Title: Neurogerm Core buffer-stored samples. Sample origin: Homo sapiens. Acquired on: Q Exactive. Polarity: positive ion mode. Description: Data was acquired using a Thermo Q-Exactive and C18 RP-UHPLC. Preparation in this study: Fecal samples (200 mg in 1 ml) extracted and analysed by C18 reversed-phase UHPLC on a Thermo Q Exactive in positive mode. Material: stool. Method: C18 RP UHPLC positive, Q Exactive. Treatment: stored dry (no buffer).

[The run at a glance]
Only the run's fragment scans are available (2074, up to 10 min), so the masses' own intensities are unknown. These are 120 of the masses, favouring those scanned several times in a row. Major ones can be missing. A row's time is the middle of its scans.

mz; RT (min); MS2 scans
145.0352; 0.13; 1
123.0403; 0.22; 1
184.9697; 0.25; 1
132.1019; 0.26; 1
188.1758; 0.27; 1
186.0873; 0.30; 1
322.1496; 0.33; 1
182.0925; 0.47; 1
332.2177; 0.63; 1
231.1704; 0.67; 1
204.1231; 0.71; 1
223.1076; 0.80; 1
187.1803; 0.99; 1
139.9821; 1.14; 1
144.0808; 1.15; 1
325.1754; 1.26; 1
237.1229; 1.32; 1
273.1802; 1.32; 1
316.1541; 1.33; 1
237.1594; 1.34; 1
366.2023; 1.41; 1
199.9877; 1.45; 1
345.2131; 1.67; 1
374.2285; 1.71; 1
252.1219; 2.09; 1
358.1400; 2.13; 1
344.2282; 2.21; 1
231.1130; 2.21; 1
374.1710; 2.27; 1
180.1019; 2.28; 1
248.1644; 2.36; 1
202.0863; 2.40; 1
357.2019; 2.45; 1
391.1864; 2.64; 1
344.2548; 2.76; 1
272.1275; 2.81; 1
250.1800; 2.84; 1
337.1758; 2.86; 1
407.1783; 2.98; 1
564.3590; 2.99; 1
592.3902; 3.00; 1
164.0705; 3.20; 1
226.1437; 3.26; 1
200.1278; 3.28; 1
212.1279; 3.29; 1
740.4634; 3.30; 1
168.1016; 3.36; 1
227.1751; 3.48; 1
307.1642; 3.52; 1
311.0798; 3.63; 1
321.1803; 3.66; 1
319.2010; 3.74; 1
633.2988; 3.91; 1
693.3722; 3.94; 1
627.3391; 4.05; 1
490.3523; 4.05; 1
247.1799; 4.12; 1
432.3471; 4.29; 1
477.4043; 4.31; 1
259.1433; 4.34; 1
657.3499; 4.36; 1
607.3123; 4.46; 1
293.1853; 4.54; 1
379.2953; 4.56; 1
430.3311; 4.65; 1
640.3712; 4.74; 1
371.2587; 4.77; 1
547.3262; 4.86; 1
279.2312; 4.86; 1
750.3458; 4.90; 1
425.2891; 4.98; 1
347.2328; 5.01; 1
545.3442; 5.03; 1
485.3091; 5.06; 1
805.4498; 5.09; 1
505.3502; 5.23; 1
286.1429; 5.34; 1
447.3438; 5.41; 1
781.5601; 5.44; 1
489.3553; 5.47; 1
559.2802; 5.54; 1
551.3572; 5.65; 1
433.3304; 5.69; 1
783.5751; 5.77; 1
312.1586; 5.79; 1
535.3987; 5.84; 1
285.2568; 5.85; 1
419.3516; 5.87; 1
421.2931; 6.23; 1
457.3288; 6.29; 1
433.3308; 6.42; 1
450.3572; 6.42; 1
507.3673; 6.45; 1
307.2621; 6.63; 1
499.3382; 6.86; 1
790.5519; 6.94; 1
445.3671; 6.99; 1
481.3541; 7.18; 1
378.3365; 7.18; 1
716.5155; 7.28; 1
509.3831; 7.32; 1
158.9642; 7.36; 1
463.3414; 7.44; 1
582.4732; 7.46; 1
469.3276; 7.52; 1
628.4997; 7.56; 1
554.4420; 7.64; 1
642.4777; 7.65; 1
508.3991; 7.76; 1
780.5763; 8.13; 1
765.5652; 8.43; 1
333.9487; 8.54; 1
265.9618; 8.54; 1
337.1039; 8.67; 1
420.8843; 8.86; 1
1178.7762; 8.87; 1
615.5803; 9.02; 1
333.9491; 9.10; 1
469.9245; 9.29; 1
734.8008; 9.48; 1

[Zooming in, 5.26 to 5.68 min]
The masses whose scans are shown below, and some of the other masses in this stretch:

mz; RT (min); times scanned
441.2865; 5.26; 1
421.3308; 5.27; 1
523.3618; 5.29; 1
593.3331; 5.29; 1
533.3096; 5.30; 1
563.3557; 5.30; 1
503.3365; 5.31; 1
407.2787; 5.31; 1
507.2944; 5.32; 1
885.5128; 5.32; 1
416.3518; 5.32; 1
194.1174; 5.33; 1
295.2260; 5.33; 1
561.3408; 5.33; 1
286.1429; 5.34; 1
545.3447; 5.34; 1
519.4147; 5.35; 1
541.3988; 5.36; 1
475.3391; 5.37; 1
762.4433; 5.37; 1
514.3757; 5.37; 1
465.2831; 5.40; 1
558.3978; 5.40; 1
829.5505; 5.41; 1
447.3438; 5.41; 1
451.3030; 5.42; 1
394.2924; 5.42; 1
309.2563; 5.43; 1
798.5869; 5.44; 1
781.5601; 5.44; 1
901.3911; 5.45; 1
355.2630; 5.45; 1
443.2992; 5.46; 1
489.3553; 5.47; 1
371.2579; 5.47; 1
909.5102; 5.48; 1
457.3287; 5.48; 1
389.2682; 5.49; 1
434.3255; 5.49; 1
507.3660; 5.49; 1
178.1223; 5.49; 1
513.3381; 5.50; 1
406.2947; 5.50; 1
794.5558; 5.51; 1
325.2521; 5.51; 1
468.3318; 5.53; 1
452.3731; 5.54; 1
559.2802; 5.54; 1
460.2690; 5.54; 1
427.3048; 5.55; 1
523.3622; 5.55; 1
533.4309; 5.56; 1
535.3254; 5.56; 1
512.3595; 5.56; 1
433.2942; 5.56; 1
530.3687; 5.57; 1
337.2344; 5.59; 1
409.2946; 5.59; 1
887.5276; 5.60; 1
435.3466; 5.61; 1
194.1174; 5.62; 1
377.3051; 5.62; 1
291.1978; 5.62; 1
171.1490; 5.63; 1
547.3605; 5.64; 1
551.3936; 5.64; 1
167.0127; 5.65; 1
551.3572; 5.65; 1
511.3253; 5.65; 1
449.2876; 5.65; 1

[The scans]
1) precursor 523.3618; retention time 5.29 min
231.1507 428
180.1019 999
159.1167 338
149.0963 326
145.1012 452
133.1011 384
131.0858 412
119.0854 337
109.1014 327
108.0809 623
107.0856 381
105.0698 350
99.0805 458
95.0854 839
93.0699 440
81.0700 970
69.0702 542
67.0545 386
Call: Low-mass fragments fit 159.1167 C12H15+, 149.0963 C10H13O+, 145.1012 C11H13+, 133.1011 C10H13+, 131.0858 C10H11+, 119.0854 C9H11+, 109.1014 C8H13+, 108.0809 C7H10N+, 107.0856 C8H11+, 105.0698 C8H9+, 99.0805 C6H11O+, 95.0854 C7H11+, 93.0699 C7H9+, 81.0700 C6H9+, 69.0702 C5H9+, 67.0545 C5H7+.

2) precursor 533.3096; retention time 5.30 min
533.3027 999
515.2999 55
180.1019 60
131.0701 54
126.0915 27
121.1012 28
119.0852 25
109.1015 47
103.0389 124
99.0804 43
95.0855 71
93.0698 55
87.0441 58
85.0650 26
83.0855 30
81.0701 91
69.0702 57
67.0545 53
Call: Mass differences fit H2O to 515.2999. Low-mass fragments fit 126.0915 C7H12NO+, 121.1012 C9H13+, 119.0852 C9H11+, 109.1015 C8H13+, 103.0389 C4H7O3+, 99.0804 C6H11O+, 95.0855 C7H11+, 93.0698 C7H9+, 87.0441 C4H7O2+, 85.0650 C5H9O+, 83.0855 C6H11+, 81.0701 C6H9+, 69.0702 C5H9+, 67.0545 C5H7+.

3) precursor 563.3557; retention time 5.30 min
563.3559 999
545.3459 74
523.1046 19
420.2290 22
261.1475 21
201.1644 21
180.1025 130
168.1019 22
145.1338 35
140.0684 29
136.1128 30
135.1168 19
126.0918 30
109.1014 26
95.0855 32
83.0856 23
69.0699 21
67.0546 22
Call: Mass differences fit H2O to 545.3459. Low-mass fragments fit 145.1338 C7H17N2O+, 136.1128 C9H14N+, 135.1168 C10H15+, 126.0918 C7H12NO+, 109.1014 C8H13+, 95.0855 C7H11+, 83.0856 C6H11+, 69.0699 C5H9+, 67.0546 C5H7+. Candidate ion formulas, none certain: C31H48N4NaO4+, score 0.09.

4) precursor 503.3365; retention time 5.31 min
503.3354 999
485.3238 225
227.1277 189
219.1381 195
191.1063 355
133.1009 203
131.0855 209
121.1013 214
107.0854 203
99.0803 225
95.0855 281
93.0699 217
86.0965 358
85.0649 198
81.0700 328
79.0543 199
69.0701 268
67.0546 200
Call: Low-mass fragments fit 133.1009 C10H13+, 131.0855 C10H11+, 121.1013 C9H13+, 107.0854 C8H11+, 95.0855 C7H11+, 93.0699 C7H9+, 86.0965 C5H12N+, 85.0649 C5H9O+, 81.0700 C6H9+, 79.0543 C6H7+, 69.0701 C5H9+, 67.0546 C5H7+.

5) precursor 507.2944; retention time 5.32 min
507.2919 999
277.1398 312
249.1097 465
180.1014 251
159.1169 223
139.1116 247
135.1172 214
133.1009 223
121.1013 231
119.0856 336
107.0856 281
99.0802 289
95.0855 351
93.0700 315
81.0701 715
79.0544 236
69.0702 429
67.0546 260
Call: Low-mass fragments fit 159.1169 C12H15+, 135.1172 C10H15+, 133.1009 C10H13+, 121.1013 C9H13+, 119.0856 C9H11+, 107.0856 C8H11+, 95.0855 C7H11+, 93.0700 C7H9+, 81.0701 C6H9+, 79.0544 C6H7+, 69.0702 C5H9+, 67.0546 C5H7+.

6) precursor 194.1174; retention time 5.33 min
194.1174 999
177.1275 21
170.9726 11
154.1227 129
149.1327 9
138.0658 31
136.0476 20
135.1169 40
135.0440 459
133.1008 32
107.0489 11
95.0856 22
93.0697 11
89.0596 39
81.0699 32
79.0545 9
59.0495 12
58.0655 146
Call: Composition C11H16NO2+; not identified further. Confidence 1.00.
Assigned peaks: 194.1174: C11H16NO2+ (precursor); 135.1169: C10H15+ (CHNO2 lost); 135.0440: C8H7O2+ (C3H9N lost); 133.1008: C10H13+ (CH3NO2 lost); 95.0856: C7H11+ (C4H5NO2 lost); 81.0699: C6H9+; 58.0655: C3H8N+

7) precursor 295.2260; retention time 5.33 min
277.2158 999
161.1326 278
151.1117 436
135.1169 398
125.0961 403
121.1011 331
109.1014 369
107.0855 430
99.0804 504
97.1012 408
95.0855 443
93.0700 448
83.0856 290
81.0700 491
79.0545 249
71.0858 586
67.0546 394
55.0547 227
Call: Ion C18H31O3+, likely [M+H]+ of C18H30O3; structure open. Confidence 0.96.
Assigned peaks: 277.2158: C18H29O2+ (H2O lost); 161.1326: C12H17+; 151.1117: C10H15O+; 135.1169: C10H15+; 125.0961: C8H13O+; 121.1011: C9H13+; 109.1014: C8H13+; 107.0855: C8H11+; 99.0804: C6H11O+; 97.1012: C7H13+; 95.0855: C7H11+; 93.0700: C7H9+; 83.0856: C6H11+; 81.0700: C6H9+; 79.0545: C6H7+; 71.0858: C5H11+; 67.0546: C5H7+; 55.0547: C4H7+

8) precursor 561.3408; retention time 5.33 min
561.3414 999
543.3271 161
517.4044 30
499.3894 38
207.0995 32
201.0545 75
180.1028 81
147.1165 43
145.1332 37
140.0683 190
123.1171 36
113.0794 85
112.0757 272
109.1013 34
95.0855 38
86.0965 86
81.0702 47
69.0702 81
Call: Low-mass fragments fit 147.1165 C11H15+, 123.1171 C9H15+, 112.0757 C6H10NO+, 109.1013 C8H13+, 95.0855 C7H11+, 86.0965 C5H12N+, 81.0702 C6H9+, 69.0702 C5H9+.

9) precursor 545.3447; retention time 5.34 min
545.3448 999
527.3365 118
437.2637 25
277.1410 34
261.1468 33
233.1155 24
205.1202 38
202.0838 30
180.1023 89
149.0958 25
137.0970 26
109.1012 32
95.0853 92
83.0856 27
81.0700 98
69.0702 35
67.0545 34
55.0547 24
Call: Best ion formula, uncertain: C30H50NaO7+. Confidence 0.61.
Assigned peaks: 545.3448: C30H50NaO7+ (precursor); 527.3365: C30H48NaO6+ (H2O lost); 277.1410: C14H22NaO4+; 261.1468: C14H22NaO3+; 233.1155: C12H18NaO3+; 205.1202: C11H18NaO2+; 149.0958: C10H13O+; 137.0970: C9H13O+; 109.1012: C8H13+; 95.0853: C7H11+; 83.0856: C6H11+; 81.0700: C6H9+; 69.0702: C5H9+; 67.0545: C5H7+; 55.0547: C4H7+

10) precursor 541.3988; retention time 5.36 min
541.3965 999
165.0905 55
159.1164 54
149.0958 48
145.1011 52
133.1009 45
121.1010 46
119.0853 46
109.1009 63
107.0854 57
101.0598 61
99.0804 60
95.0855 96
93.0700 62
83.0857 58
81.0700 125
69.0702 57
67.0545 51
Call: Ion C31H54N2NaO4+, likely [M+Na]+ of C31H54N2O4; structure open. Confidence 0.86. Likely class: Steroids and steroid derivatives. This ion alone may not settle the call.
Assigned peaks: 541.3965: C31H54N2NaO4+ (precursor); 165.0905: C10H13O2+; 159.1164: C12H15+; 149.0958: C10H13O+; 145.1011: C11H13+; 133.1009: C10H13+; 121.1010: C9H13+; 119.0853: C9H11+; 109.1009: C8H13+; 107.0854: C8H11+; 101.0598: C5H9O2+; 99.0804: C6H11O+; 95.0855: C7H11+; 93.0700: C7H9+; 83.0857: C6H11+; 81.0700: C6H9+; 69.0702: C5H9+; 67.0545: C5H7+

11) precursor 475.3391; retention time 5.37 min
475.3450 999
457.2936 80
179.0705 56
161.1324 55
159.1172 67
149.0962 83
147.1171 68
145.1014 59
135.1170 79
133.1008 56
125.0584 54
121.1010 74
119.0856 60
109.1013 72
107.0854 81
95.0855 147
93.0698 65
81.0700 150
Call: Low-mass fragments fit 161.1324 C12H17+, 159.1172 C12H15+, 149.0962 C10H13O+, 147.1171 C11H15+, 145.1014 C11H13+, 135.1170 C10H15+, 133.1008 C10H13+, 121.1010 C9H13+, 119.0856 C9H11+, 109.1013 C8H13+, 107.0854 C8H11+, 95.0855 C7H11+, 93.0698 C7H9+, 81.0700 C6H9+.

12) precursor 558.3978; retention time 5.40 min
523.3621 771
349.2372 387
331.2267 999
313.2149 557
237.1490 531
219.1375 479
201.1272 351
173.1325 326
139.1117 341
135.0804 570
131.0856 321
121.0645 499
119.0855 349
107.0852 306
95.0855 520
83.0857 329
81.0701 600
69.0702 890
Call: Mass differences fit H2O + NH3 to 523.3621. Candidate ion formulas, none certain: C34H56NO3S+, score 0.69. The first would be C34H55NO3S as [M+H]+. Assuming C34H56NO3S+: fragments: 523.3621 C34H51O2S+, 331.2267 C21H31O3+, 313.2149 C21H29O2+, 237.1490 C14H21O3+, 219.1375 C14H19O2+, 201.1272 C14H17O+, 173.1325 C13H17+, 139.1117 C9H15O+, 135.0804 C9H11O+, 131.0856 C10H11+, 121.0645 C8H9O+, 119.0855 C9H11+, 107.0852 C8H11+, 95.0855 C7H11+, 83.0857 C6H11+, 81.0701 C6H9+, 69.0702 C5H9+.

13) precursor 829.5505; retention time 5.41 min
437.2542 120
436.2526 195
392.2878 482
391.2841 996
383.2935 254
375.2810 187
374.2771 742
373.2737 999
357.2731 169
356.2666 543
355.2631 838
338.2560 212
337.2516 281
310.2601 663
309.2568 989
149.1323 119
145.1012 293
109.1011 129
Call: Low-mass fragments fit 149.1323 C11H17+, 145.1012 C11H13+, 109.1011 C8H13+.

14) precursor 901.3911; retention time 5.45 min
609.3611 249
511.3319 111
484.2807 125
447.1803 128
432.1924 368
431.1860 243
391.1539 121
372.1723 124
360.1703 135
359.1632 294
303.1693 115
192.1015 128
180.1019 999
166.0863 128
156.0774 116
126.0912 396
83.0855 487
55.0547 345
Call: Low-mass fragments fit 83.0855 C6H11+, 55.0547 C4H7+.

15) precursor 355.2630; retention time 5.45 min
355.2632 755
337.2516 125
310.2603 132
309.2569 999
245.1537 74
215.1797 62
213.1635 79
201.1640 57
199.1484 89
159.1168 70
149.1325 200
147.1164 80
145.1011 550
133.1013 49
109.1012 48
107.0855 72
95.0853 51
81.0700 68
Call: Composition C24H35O2+; not identified further. Confidence 1.00.
Assigned peaks: 355.2632: C24H35O2+ (precursor); 337.2516: C24H33O+ (H2O lost); 309.2569: C23H33+ (CH2O2 lost); 245.1537: C16H21O2+; 215.1797: C16H23+; 213.1635: C16H21+; 201.1640: C15H21+; 199.1484: C15H19+; 159.1168: C12H15+; 149.1325: C11H17+; 147.1164: C11H15+; 145.1011: C11H13+; 133.1013: C10H13+; 109.1012: C8H13+; 107.0855: C8H11+; 95.0853: C7H11+; 81.0700: C6H9+

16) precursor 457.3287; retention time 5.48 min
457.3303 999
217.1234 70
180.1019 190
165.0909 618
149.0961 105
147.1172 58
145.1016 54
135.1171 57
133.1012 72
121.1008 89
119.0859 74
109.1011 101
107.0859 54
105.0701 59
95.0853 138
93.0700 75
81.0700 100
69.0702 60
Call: Ion C29H45O4+, likely [M+H]+ of C29H44O4; structure open. Confidence 0.74.
Ranked candidates for C29H44O4 [M+H]+: CC(=CCCC(C)=CCCC1(C)CCc2c(C)c(O)c(C)c(C)c2O1)CCC=C(CO)CO 0.15; CC(=CCCC1(C)CCc2c(C)c(O)c(C)c(C)c2O1)CCC=C(C)CCCC(C)C(=O)O (in silico) 0.05; not listed 0.80
Assigned peaks: 457.3303: C29H45O4+ (precursor); 217.1234: C14H17O2+; 165.0909: C10H13O2+; 149.0961: C10H13O+; 147.1172: C11H15+; 145.1016: C11H13+; 135.1171: C10H15+; 133.1012: C10H13+; 121.1008: C9H13+; 119.0859: C9H11+; 109.1011: C8H13+; 107.0859: C8H11+; 105.0701: C8H9+; 95.0853: C7H11+; 93.0700: C7H9+; 81.0700: C6H9+; 69.0702: C5H9+

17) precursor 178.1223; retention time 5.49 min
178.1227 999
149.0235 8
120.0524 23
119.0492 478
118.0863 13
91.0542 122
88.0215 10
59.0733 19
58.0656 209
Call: Composition C11H16NO+; not identified further. Confidence 1.00. Likely class: Benzene and substituted derivatives.
Ranked candidates for C11H16NO [M]+: (3-formylphenyl)methyl-trimethylazanium, C[N+](C)(C)Cc1cccc(C=O)c1 0.34; (2-formylphenyl)methyl-trimethylazanium, C[N+](C)(C)Cc1ccccc1C=O 0.27; trimethyl(phenacyl)azanium, C[N+](C)(C)CC(=O)c1ccccc1 0.16; (4-formylphenyl)methyl-trimethylazanium, C[N+](C)(C)Cc1ccc(C=O)cc1 0.04; not listed 0.19
Assigned peaks: 178.1227: C11H16NO+ (precursor); 119.0492: C8H7O+ (C3H9N lost); 91.0542: C7H7+ (C4H9NO lost); 58.0656: C3H8N+

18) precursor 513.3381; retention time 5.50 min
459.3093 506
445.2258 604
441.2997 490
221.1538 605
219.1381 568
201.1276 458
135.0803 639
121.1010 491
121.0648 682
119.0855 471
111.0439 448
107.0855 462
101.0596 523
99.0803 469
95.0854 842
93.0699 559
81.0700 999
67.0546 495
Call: Low-mass fragments fit 121.1010 C9H13+, 121.0648 C8H9O+, 119.0855 C9H11+, 107.0855 C8H11+, 95.0854 C7H11+, 93.0699 C7H9+, 81.0700 C6H9+, 67.0546 C5H7+. Candidate ion formulas, none certain: C26H50NaO8+, score 0.24.

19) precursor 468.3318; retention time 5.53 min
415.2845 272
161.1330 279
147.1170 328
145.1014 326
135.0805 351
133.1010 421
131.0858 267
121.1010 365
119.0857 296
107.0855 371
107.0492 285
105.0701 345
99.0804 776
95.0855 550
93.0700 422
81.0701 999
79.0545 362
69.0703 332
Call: Ion C26H46NO6+, likely [M+NH4]+ of C26H42O6; structure open. Confidence 0.85.
Assigned peaks: 415.2845: C26H39O4+ (2 H2O + NH3 lost); 161.1330: C12H17+; 147.1170: C11H15+; 145.1014: C11H13+; 135.0805: C9H11O+; 133.1010: C10H13+; 131.0858: C10H11+; 121.1010: C9H13+; 119.0857: C9H11+; 107.0855: C8H11+; 107.0492: C7H7O+; 105.0701: C8H9+; 99.0804: C6H11O+; 95.0855: C7H11+; 93.0700: C7H9+; 81.0701: C6H9+; 79.0545: C6H7+; 69.0703: C5H9+

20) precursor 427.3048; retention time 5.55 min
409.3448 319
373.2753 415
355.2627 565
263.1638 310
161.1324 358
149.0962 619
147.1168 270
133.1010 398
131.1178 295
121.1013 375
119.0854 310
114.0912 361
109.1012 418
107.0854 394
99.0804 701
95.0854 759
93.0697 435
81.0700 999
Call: Ion C24H43O6+, likely [M+H]+ of C24H42O6; structure open. Confidence 0.75.
Assigned peaks: 373.2753: C24H37O3+ (3 H2O lost); 355.2627: C24H35O2+; 161.1324: C12H17+; 149.0962: C10H13O+; 147.1168: C11H15+; 133.1010: C10H13+; 121.1013: C9H13+; 119.0854: C9H11+; 109.1012: C8H13+; 107.0854: C8H11+; 99.0804: C6H11O+; 95.0854: C7H11+; 93.0697: C7H9+; 81.0700: C6H9+

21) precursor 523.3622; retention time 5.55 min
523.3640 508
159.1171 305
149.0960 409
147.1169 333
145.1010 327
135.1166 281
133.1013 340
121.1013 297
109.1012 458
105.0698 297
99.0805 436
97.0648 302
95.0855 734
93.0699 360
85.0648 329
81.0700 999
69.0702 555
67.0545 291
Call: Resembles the [M+H]+ spectrum of 2alpha,3beta,12alpha,21,24(R),25-Hexahydroxylanost-8-ene (CC(C)(O)C(O)CCC(CO)C1CCC2(C)C3=C(CC(O)C12C)C1(C)CC(O)C(O)C(C)(C)C1CC3, m/z 509.3837); the precursor differs by +O -H2. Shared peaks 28, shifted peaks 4. Formula C30H50O7, [M+H]+. The scaffold is a hypothesis.
Assigned peaks: 523.3640: C30H51O7+ (precursor); 159.1171: C12H15+; 149.0960: C10H13O+; 147.1169: C11H15+; 145.1010: C11H13+; 135.1166: C10H15+; 133.1013: C10H13+; 121.1013: C9H13+; 109.1012: C8H13+; 105.0698: C8H9+; 97.0648: C6H9O+; 95.0855: C7H11+; 93.0699: C7H9+; 85.0648: C5H9O+; 81.0700: C6H9+; 69.0702: C5H9+; 67.0545: C5H7+

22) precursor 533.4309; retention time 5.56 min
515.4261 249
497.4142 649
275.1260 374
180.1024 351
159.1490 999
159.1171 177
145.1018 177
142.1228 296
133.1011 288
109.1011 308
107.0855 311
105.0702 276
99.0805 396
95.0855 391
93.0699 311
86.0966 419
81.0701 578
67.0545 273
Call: Best ion formula, uncertain: C32H57N2O4+. Confidence 0.59.
Assigned peaks: 180.1024: C10H14NO2+; 159.1490: C8H19N2O+; 159.1171: C12H15+; 145.1018: C11H13+; 142.1228: C8H16NO+; 133.1011: C10H13+; 109.1011: C8H13+; 107.0855: C8H11+; 105.0702: C8H9+; 99.0805: C6H11O+; 95.0855: C7H11+; 93.0699: C7H9+; 86.0966: C5H12N+; 81.0701: C6H9+; 67.0545: C5H7+

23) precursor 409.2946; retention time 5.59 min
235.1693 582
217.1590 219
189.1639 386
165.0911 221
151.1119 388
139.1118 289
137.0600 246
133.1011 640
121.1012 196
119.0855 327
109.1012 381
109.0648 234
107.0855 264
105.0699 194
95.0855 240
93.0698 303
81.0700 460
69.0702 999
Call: Best ion formula, uncertain: C24H41O5+. Confidence 0.59.
Assigned peaks: 235.1693: C15H23O2+; 217.1590: C15H21O+; 189.1639: C14H21+; 165.0911: C10H13O2+; 151.1119: C10H15O+; 139.1118: C9H15O+; 137.0600: C8H9O2+; 133.1011: C10H13+; 121.1012: C9H13+; 119.0855: C9H11+; 109.1012: C8H13+; 109.0648: C7H9O+; 107.0855: C8H11+; 105.0699: C8H9+; 95.0855: C7H11+; 93.0698: C7H9+; 81.0700: C6H9+; 69.0702: C5H9+

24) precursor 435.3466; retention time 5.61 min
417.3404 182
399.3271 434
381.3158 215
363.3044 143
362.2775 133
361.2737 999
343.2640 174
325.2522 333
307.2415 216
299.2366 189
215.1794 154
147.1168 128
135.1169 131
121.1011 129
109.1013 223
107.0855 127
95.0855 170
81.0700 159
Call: Ion C27H47O4+, likely [M+H]+ of C27H46O4; structure open. Confidence 0.81.
Assigned peaks: 399.3271: C27H43O2+ (2 H2O lost); 381.3158: C27H41O+ (3 H2O lost); 363.3044: C27H39+; 361.2737: C23H37O3+ (C4H10O lost); 215.1794: C16H23+; 147.1168: C11H15+; 135.1169: C10H15+; 121.1011: C9H13+; 109.1013: C8H13+; 107.0855: C8H11+; 95.0855: C7H11+; 81.0700: C6H9+

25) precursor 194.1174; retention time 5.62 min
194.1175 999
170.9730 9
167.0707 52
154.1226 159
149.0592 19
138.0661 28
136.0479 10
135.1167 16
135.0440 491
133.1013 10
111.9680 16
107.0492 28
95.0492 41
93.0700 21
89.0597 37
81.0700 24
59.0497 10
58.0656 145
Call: Composition C11H16NO2+; not identified further. Confidence 1.00.
Assigned peaks: 194.1175: C11H16NO2+ (precursor); 135.0440: C8H7O2+ (C3H9N lost); 107.0492: C7H7O+ (C4H9NO lost); 95.0492: C6H7O+ (C5H9NO lost); 93.0700: C7H9+; 81.0700: C6H9+; 58.0656: C3H8N+

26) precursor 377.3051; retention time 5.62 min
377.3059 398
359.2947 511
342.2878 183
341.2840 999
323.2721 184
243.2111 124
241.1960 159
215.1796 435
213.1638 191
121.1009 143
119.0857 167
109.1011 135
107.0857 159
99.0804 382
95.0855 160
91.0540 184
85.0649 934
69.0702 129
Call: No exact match. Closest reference: cholic acid, CC(CCC(=O)O)C1CCC2C3C(O)CC4CC(O)CCC4(C)C3CC(O)C12C ([M+H-H2O]+ 391.2843), shifted by -13.9793 (+H2 -O). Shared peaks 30, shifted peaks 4. That gives C24H41O3+. The scaffold is a hypothesis.
Assigned peaks: 377.3059: C24H41O3+ (precursor); 359.2947: C24H39O2+ (H2O lost); 341.2840: C24H37O+ (2 H2O lost); 323.2721: C24H35+ (3 H2O lost); 215.1796: C16H23+; 121.1009: C9H13+; 119.0857: C9H11+; 109.1011: C8H13+; 107.0857: C8H11+; 95.0855: C7H11+; 91.0540: C7H7+; 85.0649: C5H9O+; 69.0702: C5H9+

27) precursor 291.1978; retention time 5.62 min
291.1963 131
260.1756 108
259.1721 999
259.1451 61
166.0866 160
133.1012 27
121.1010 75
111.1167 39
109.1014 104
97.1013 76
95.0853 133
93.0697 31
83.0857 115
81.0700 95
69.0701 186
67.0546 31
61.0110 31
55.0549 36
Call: Mass differences fit CH4O to 259.1721. Low-mass fragments fit 97.1013 C7H13+, 83.0857 C6H11+, 81.0700 C6H9+, 69.0701 C5H9+. Candidate ion formulas, none certain: C15H31O3S+, score 0.30.

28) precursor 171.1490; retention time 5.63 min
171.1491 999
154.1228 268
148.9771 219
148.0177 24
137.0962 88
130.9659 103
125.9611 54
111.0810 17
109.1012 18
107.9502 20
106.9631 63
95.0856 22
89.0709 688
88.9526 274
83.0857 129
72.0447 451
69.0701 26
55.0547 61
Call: [M+H]+ of C9H18N2O, probably 3-Cyclohexyl-1,1-dimethylurea, CN(C)C(=O)NC1CCCCC1. Confidence 0.72.
Ranked candidates for C9H18N2O [M+H]+: 3-Cyclohexyl-1,1-dimethylurea, CN(C)C(=O)NC1CCCCC1 0.72; not listed 0.28
Assigned peaks: 171.1491: C9H19N2O+ (precursor); 154.1228: C9H16NO+ (NH3 lost); 89.0709: C3H9N2O+ (C6H10 lost); 83.0857: C6H11+ (*C1CCCCC1); 72.0447: C3H6NO+ (C6H13N lost); 55.0547: C4H7+

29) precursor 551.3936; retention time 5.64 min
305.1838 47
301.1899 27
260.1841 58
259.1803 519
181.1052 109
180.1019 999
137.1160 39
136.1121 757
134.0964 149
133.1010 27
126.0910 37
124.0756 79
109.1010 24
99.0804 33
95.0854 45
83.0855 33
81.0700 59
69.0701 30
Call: Low-mass fragments fit 136.1121 C9H14N+, 134.0964 C9H12N+, 81.0700 C6H9+.

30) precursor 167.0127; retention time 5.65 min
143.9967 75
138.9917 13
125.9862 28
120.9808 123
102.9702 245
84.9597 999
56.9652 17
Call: Likely inorganic or metal-containing ion. Confidence 0.80.

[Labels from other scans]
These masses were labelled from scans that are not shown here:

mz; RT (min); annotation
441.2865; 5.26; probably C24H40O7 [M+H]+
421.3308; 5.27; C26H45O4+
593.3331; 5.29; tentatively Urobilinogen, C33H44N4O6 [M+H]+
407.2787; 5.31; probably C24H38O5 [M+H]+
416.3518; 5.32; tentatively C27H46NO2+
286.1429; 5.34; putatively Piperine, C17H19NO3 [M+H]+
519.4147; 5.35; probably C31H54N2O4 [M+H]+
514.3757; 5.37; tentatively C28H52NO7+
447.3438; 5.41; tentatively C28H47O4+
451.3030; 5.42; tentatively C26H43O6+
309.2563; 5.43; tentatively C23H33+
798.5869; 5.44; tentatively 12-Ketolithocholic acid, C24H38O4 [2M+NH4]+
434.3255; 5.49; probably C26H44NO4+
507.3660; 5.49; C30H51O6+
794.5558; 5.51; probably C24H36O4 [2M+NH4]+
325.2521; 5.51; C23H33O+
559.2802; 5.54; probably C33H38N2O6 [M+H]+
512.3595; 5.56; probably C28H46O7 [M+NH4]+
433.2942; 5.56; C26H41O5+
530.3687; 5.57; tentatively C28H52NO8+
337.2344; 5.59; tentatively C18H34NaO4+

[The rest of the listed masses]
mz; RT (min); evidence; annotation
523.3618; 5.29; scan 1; unassigned
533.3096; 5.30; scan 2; unassigned
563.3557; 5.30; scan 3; unassigned
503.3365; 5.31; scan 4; unassigned
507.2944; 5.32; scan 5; unassigned
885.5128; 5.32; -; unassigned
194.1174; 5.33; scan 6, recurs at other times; C11H16NO2+ (perhaps background, or a peak's tail)
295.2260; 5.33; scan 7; probably C18H30O3 [M+H]+
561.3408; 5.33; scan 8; unassigned
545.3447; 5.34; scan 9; tentatively C30H50NaO7+
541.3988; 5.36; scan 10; probably C31H54N2O4 [M+Na]+
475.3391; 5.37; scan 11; unassigned
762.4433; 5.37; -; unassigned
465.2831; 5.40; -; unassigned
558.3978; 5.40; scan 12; unassigned
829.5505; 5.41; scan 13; unassigned
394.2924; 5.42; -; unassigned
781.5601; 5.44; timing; probably [2M+H]+ of the molecule that gives 798.5869 (tentatively 12-Ketolithocholic acid)
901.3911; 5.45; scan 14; unassigned
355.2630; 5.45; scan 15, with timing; probably [M+H-2H2O]+ of the molecule that gives 798.5869 (tentatively 12-Ketolithocholic acid)
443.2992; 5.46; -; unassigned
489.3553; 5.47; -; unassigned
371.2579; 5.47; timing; probably [M+H-H2O]+ of the molecule that gives 794.5558 (C24H36O4)
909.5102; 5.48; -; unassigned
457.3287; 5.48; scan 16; probably C29H44O4 [M+H]+
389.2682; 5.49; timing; probably [M+H]+ of the molecule that gives 794.5558 (C24H36O4)
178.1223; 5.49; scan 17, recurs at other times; C11H16NO+ (perhaps background, or a peak's tail)
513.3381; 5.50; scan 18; unassigned
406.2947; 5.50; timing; probably [M+NH4]+ of the molecule that gives 794.5558 (C24H36O4)
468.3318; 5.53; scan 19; probably C26H42O6 [M+NH4]+
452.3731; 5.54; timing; probably [M+NH4]+ of the molecule that gives 435.3466 (C27H46O4)
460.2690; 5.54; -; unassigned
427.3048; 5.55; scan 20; probably C24H42O6 [M+H]+
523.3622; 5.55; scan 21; probably C30H50O7 [M+H]+
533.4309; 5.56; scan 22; tentatively C32H57N2O4+
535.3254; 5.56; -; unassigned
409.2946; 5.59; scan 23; tentatively C24H41O5+
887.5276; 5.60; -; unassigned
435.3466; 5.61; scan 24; probably C27H46O4 [M+H]+
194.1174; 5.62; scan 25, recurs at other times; C11H16NO2+ (perhaps background, or a peak's tail)
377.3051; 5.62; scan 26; C24H41O3+
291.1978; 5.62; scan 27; unassigned
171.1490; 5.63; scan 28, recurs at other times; likely 3-Cyclohexyl-1,1-dimethylurea, C9H18N2O [M+H]+ (perhaps background, or a peak's tail)
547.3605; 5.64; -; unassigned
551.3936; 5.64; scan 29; unassigned
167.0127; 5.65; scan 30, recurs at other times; probably an inorganic or metal-containing ion (perhaps background, or a peak's tail)
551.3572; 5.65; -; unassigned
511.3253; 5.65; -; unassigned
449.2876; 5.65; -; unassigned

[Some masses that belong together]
- At 5.44 min, 3 masses probably come from one molecule, tentatively 12-Ketolithocholic acid (C24H38O4): 798.5869 [2M+NH4]+, 355.2630 [M+H-2H2O]+ and 781.5601 [2M+H]+.
- At 5.51 min, 4 masses probably come from one molecule, C24H36O4: 794.5558 [2M+NH4]+, 389.2682 [M+H]+, 406.2947 [M+NH4]+ and 371.2579 [M+H-H2O]+.
- At 5.61 min, 2 masses probably come from one molecule, C27H46O4: 435.3466 [M+H]+ and 452.3731 [M+NH4]+.